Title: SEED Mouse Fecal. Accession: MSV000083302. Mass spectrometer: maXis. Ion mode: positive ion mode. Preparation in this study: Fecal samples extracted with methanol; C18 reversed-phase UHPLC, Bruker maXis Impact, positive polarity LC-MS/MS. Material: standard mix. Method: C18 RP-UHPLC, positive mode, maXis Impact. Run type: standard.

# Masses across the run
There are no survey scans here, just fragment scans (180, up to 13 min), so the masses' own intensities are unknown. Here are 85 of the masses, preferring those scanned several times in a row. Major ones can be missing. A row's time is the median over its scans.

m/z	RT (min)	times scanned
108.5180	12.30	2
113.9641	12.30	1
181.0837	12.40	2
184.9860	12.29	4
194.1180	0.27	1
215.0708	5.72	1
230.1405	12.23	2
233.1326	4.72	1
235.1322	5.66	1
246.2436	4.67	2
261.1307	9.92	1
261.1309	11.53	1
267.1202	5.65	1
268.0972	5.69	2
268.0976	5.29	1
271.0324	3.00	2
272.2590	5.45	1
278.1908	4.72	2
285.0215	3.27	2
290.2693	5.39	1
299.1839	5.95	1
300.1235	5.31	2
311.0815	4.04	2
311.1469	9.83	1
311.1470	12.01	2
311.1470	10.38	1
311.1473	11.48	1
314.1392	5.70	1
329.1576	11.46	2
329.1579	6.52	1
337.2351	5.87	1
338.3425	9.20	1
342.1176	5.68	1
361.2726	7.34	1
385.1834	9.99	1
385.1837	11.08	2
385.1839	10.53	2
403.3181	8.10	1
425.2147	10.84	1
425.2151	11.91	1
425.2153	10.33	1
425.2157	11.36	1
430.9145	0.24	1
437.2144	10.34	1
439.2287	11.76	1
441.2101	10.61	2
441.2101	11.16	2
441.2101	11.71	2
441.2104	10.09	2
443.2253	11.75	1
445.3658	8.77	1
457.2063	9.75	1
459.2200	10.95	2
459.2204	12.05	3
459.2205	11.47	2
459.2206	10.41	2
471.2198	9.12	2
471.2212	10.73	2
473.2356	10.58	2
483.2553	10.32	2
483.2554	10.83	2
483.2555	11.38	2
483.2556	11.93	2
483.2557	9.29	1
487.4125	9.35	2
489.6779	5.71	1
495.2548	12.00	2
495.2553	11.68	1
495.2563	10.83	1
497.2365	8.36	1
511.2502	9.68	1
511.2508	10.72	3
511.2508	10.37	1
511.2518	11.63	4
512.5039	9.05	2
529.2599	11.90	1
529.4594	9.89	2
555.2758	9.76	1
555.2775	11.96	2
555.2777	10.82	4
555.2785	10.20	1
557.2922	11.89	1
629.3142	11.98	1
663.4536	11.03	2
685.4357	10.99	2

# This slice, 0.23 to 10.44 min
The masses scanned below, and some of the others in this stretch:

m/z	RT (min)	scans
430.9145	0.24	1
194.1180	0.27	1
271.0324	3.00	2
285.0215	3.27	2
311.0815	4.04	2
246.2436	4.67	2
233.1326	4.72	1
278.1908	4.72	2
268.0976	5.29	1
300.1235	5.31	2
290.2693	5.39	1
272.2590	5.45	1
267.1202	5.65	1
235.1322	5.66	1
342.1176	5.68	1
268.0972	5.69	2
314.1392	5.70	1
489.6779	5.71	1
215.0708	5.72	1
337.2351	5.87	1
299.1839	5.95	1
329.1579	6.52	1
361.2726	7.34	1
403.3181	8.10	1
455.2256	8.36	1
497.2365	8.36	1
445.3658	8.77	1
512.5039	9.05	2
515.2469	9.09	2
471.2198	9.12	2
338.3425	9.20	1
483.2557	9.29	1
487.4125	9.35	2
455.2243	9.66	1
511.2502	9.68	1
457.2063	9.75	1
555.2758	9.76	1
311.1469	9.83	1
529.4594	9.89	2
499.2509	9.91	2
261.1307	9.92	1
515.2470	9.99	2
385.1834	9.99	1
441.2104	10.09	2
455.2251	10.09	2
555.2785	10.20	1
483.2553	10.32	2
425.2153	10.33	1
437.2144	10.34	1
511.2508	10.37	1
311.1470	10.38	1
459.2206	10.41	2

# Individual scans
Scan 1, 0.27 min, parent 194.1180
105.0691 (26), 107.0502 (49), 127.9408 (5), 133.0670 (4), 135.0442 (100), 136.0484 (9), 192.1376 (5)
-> Best ion formula, uncertain: C11H16NO2+.
Peak assignments: 105.0691 = C8H9+ (loss of C3H7NO2); 107.0502 = C7H7O+ (loss of C4H9NO); 135.0442 = C8H7O2+ (loss of C3H9N)

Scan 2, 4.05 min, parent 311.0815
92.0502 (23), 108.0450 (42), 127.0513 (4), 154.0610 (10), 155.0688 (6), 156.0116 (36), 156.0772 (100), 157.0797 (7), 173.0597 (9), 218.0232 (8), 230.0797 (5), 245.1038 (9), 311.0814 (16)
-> [M+H]+ of C12H14N4O4S, probably Sulfadimethoxine, COc1cc(NS(=O)(=O)c2ccc(N)cc2)nc(OC)n1. Class: Benzene and substituted derivatives.
Peak assignments: 92.0502 = C6H6N+ from *c1ccc(N)cc1; 108.0450 = C6H6NO+; 127.0513 = C5H7N2O2+; 154.0610 = C6H8N3O2+ from *Nc1cc(OC)nc(OC)n1; 156.0116 = C6H6NO2S+ from *S(=O)(=O)c1ccc(N)cc1; 156.0772 = C6H10N3O2+ from *Nc1cc(OC)nc(OC)n1; 218.0232 = C6H8N3O4S+ from *S(=O)(=O)Nc1cc(OC)nc(OC)n1; 245.1038 = C12H13N4O2+ (loss of H2O2S); 311.0814 = C12H15N4O4S+ precursor
Chance of each structure for C12H14N4O4S [M+H]+: 0.79 Sulfadimethoxine, COc1cc(NS(=O)(=O)c2ccc(N)cc2)nc(OC)n1; 0.09 sulphamoprine, COc1cc(OC)nc(NS(=O)(=O)c2ccc(N)cc2)n1; 0.05 Sulfadoxine, COc1ncnc(NS(=O)(=O)c2ccc(N)cc2)c1OC; 0.07 not listed

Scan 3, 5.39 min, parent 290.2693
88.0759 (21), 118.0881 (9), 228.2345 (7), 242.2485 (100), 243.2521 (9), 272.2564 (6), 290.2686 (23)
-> Ion C16H36NO3+, likely [M+H]+ of C16H35NO3; structure open.
Peak assignments: 88.0759 = C4H10NO+; 228.2345 = C14H30NO+ (loss of C2H6O2); 242.2485 = C15H32NO+ (loss of CH4O2); 272.2564 = C16H34NO2+ (loss of H2O); 290.2686 = C16H36NO3+ precursor
Chance of each structure for C16H35NO3 [M+H]+: 0.46 N,N-bis(2-hydroxyethyl)dodecan-1-amine oxide, CCCCCCCCCCCC[N+]([O-])(CCO)CCO; 0.54 not listed

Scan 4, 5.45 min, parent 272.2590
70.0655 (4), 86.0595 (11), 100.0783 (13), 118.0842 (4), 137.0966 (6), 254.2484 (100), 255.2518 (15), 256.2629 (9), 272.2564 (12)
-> Ion C16H34NO2+, likely [M+H]+ of C16H33NO2; structure open.
Peak assignments: 70.0655 = C4H8N+; 86.0595 = C4H8NO+; 137.0966 = C9H13O+; 254.2484 = C16H32NO+ (loss of H2O); 272.2564 = C16H34NO2+ precursor
Chance of each structure for C16H33NO2 [M+H]+: 0.11 CCCCCCCCCCCCN1CCOC(O)C1 (in silico); 0.89 not listed

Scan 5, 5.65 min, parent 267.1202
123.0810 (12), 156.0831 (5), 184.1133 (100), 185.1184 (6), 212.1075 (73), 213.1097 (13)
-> Best ion formula, uncertain: C12H20NaO5+. This spectrum alone may not be enough to confirm it. Much of the strong signal is not assigned to this ion.

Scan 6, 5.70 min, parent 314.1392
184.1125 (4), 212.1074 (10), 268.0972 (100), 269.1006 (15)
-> [M+H]+ of C18H19NO4, probably Coumarin 314, CCOC(=O)c1cc2cc3c4c(c2oc1=O)CCCN4CCC3.
Peak assignments: 184.1125 = C13H14N+; 212.1074 = C14H14NO+; 268.0972 = C16H14NO3+ (loss of C2H6O)
Chance of each structure for C18H19NO4 [M+H]+: 0.89 Coumarin 314, CCOC(=O)c1cc2cc3c4c(c2oc1=O)CCCN4CCC3; 0.11 not listed

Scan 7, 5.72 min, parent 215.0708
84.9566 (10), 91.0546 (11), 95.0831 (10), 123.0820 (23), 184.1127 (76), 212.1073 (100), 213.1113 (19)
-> Low-mass fragments fit 91.0546 C7H7+.

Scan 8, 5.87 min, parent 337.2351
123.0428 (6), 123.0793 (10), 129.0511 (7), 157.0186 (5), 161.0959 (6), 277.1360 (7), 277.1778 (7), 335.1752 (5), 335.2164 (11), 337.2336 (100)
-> Best ion formula, uncertain: C18H34NaO4+. This scan alone may not settle the call.
Peak assignments: 129.0511 = C4H10NaO3+; 161.0959 = C11H13O+; 277.1778 = C15H26NaO3+ (loss of C3H8O); 337.2336 = C18H34NaO4+ precursor

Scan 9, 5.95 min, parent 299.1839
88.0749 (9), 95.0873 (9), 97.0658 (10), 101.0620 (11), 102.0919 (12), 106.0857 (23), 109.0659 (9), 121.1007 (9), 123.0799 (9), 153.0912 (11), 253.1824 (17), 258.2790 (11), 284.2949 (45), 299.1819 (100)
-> Best ion formula, uncertain: C16H27O5+.

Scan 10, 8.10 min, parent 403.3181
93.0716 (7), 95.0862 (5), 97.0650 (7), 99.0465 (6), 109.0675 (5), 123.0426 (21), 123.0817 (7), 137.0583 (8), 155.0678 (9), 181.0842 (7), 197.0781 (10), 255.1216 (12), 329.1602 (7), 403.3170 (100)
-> Low-mass fragments fit 95.0862 C7H11+, 93.0716 C7H9+.

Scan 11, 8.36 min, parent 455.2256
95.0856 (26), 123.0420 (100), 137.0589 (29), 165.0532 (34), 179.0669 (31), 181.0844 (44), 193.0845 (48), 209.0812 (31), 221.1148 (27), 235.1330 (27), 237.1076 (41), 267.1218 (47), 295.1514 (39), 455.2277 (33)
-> Best ion formula, uncertain: C21H36NaO9+. This spectrum alone may not be enough to confirm it.
Peak assignments: 95.0856 = C7H11+; 455.2277 = C21H36NaO9+ precursor

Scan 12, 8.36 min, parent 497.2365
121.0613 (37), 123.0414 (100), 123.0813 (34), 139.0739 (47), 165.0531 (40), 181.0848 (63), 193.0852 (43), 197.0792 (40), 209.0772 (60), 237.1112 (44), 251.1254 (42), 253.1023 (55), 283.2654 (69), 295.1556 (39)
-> Unknown.

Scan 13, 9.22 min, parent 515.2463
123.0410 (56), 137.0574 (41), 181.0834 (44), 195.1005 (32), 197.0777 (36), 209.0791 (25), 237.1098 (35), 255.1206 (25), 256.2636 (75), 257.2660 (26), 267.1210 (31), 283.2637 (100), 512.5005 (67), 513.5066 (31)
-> Best ion formula, uncertain: C23H40NaO11+. This scan alone may not settle the call.
Peak assignments: 283.2637 = C18H35O2+

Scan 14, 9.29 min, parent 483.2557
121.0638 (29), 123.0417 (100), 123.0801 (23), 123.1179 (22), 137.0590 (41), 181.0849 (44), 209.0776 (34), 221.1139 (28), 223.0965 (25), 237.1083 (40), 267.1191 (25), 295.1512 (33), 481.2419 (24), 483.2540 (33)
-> Best ion formula, uncertain: C23H40NaO9+. This scan alone may not settle the call.
Peak assignments: 123.1179 = C9H15+; 221.1139 = C11H18NaO3+; 483.2540 = C23H40NaO9+ precursor

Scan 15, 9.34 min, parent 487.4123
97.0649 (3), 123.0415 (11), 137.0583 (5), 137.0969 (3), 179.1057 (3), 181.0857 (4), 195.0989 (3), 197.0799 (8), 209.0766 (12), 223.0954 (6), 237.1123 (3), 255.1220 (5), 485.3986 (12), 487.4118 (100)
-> Not annotated.

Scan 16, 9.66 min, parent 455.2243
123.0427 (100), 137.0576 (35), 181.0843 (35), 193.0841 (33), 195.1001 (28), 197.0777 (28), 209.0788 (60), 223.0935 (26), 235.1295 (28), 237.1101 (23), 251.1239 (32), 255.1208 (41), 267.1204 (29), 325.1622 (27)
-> Ion C21H36NaO9+, likely [M+Na]+ of C21H36O9; structure open. This scan alone may not settle the call.

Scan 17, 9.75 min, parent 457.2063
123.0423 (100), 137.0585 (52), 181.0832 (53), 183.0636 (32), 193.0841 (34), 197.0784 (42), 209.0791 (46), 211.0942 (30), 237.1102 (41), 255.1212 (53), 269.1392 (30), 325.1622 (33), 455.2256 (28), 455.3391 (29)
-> Ion C20H34NaO10+, likely [M+Na]+ of C20H34O10; structure open. This scan alone may not settle the call.
Peak assignments: 269.1392 = C14H21O5+; 325.1622 = C15H26NaO6+

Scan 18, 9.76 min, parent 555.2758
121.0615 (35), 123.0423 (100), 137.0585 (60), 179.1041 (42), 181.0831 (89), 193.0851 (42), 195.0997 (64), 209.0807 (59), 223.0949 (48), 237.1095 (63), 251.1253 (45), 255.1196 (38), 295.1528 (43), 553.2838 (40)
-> Candidate ion formulas, none certain: C26H44NaO11+, score 0.09.

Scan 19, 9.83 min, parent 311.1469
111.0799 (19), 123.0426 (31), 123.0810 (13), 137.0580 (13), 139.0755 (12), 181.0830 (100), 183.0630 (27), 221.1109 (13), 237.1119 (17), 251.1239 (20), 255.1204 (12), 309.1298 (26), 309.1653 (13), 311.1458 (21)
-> Best ion formula, uncertain: C14H24NaO6+. This spectrum alone may not be enough to confirm it.
Peak assignments: 111.0799 = C7H11O+; 139.0755 = C8H11O2+; 311.1458 = C14H24NaO6+ precursor

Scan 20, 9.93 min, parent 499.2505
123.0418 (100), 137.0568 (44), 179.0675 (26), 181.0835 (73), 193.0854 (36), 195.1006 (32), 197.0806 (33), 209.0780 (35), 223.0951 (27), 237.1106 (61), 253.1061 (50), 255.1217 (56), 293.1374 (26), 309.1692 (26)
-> Best ion formula, uncertain: C23H40NaO10+. This scan alone may not settle the call.
Peak assignments: 293.1374 = C14H22NaO5+

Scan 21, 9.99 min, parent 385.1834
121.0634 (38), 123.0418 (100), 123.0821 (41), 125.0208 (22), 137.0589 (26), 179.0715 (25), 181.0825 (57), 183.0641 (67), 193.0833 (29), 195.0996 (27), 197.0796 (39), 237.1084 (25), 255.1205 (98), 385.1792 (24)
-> Best ion formula, uncertain: C17H30NaO8+.
Peak assignments: 125.0208 = C4H6NaO3+

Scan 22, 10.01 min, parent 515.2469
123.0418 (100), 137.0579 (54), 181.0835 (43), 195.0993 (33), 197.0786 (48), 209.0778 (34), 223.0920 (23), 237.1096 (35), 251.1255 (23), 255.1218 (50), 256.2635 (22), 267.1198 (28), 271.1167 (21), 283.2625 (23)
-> Best ion formula, uncertain: C21H35N6O9+. This spectrum alone may not be enough to confirm it.

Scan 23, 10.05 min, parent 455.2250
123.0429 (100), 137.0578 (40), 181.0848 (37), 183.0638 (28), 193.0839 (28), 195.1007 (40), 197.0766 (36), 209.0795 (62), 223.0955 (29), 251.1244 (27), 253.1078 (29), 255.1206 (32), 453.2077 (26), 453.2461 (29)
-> Ion C21H36NaO9+, likely [M+Na]+ of C21H36O9; structure open. This scan alone may not settle the call.
Peak assignments: 253.1078 = C13H17O5+

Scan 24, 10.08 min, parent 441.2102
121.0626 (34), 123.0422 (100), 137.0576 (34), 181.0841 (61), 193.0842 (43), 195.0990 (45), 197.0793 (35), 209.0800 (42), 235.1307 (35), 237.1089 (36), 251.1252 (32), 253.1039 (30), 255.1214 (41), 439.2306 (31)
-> Ion C20H34NaO9+, likely [M+Na]+ of C20H34O9; structure open. This scan alone may not settle the call.
Peak assignments: 253.1039 = C11H18NaO5+

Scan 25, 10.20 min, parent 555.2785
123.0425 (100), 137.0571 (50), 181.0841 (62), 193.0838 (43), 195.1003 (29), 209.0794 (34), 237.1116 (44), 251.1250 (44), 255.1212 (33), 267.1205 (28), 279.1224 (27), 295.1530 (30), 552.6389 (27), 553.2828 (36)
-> Candidate ion formulas, none certain: C26H44NaO11+, score 0.09.

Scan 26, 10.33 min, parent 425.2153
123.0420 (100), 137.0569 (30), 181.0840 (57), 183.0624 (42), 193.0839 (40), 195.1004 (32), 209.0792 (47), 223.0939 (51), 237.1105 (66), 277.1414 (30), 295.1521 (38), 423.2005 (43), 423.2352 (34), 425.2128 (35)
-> Ion C20H34NaO8+, likely [M+Na]+ of C20H34O8; structure open. This scan alone may not settle the call.
Peak assignments: 277.1414 = C14H22NaO4+; 425.2128 = C20H34NaO8+ precursor

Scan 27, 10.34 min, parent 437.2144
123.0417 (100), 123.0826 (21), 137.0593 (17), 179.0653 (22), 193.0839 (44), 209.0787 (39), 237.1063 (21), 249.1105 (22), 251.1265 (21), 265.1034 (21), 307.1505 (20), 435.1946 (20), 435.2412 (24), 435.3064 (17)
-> Ion C21H34NaO8+, likely [M+Na]+ of C21H34O8; structure open.
Peak assignments: 265.1034 = C12H18NaO5+; 307.1505 = C15H24NaO5+

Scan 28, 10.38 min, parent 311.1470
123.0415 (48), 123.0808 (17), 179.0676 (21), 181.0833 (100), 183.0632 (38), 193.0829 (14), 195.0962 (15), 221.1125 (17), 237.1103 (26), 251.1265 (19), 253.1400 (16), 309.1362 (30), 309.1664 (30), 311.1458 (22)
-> Best ion formula, uncertain: C14H24NaO6+. This spectrum alone may not be enough to confirm it.
Peak assignments: 221.1125 = C11H18NaO3+ (loss of C3H6O3); 311.1458 = C14H24NaO6+ precursor

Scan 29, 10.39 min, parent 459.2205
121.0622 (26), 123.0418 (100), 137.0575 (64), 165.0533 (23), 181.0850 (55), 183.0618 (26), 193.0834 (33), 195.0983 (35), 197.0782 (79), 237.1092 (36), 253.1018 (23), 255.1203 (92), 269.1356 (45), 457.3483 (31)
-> Candidate ion formulas, none certain: C20H36NaO10+, score 0.12.

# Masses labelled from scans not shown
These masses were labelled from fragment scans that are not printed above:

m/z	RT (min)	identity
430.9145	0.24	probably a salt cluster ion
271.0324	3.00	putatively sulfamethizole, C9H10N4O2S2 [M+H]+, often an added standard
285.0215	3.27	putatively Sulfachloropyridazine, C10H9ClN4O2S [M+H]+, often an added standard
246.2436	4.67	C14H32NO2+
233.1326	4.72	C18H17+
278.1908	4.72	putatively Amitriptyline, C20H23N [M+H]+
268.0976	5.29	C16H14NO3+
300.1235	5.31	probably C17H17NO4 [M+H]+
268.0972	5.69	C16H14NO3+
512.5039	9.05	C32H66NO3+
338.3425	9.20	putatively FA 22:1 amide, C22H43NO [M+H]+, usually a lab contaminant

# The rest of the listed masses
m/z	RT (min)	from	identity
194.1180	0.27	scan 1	tentatively C11H16NO2+
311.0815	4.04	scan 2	likely Sulfadimethoxine, C12H14N4O4S [M+H]+, often an added standard
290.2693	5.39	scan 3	probably C16H35NO3 [M+H]+
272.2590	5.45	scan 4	probably C16H33NO2 [M+H]+
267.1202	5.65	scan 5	tentatively C12H20NaO5+ (the spectrum may be mixed)
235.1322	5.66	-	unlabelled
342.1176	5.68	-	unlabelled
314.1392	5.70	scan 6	likely Coumarin 314, C18H19NO4 [M+H]+, usually a lab contaminant
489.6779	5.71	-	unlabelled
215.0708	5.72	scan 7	unlabelled
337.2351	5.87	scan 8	tentatively C18H34NaO4+
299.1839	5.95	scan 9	tentatively C16H27O5+
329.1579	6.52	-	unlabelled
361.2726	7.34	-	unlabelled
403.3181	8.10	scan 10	unlabelled
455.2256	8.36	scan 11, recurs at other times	tentatively C21H36NaO9+ (perhaps background, or a peak's tail)
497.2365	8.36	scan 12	unlabelled
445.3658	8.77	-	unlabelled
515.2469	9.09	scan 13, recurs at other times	tentatively C23H40NaO11+ (perhaps background, or a peak's tail)
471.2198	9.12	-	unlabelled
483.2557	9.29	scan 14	tentatively C23H40NaO9+
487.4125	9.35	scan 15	unlabelled
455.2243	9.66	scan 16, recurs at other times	probably C21H36O9 [M+Na]+ (perhaps background, or a peak's tail)
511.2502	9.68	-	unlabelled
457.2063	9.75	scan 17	probably C20H34O10 [M+Na]+
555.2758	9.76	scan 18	unlabelled
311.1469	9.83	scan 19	tentatively C14H24NaO6+
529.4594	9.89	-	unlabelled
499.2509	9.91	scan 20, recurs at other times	tentatively C23H40NaO10+ (perhaps background, or a peak's tail)
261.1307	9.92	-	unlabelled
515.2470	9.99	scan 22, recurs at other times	tentatively C21H35N6O9+ (perhaps background, or a peak's tail)
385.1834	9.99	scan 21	tentatively C17H30NaO8+
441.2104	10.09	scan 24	probably C20H34O9 [M+Na]+
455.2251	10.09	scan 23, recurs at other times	probably C21H36O9 [M+Na]+ (perhaps background, or a peak's tail)
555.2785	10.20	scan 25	unlabelled
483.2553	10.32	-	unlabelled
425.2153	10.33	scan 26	probably C20H34O8 [M+Na]+
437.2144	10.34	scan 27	probably C21H34O8 [M+Na]+
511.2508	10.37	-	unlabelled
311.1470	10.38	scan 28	tentatively C14H24NaO6+
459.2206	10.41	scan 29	unlabelled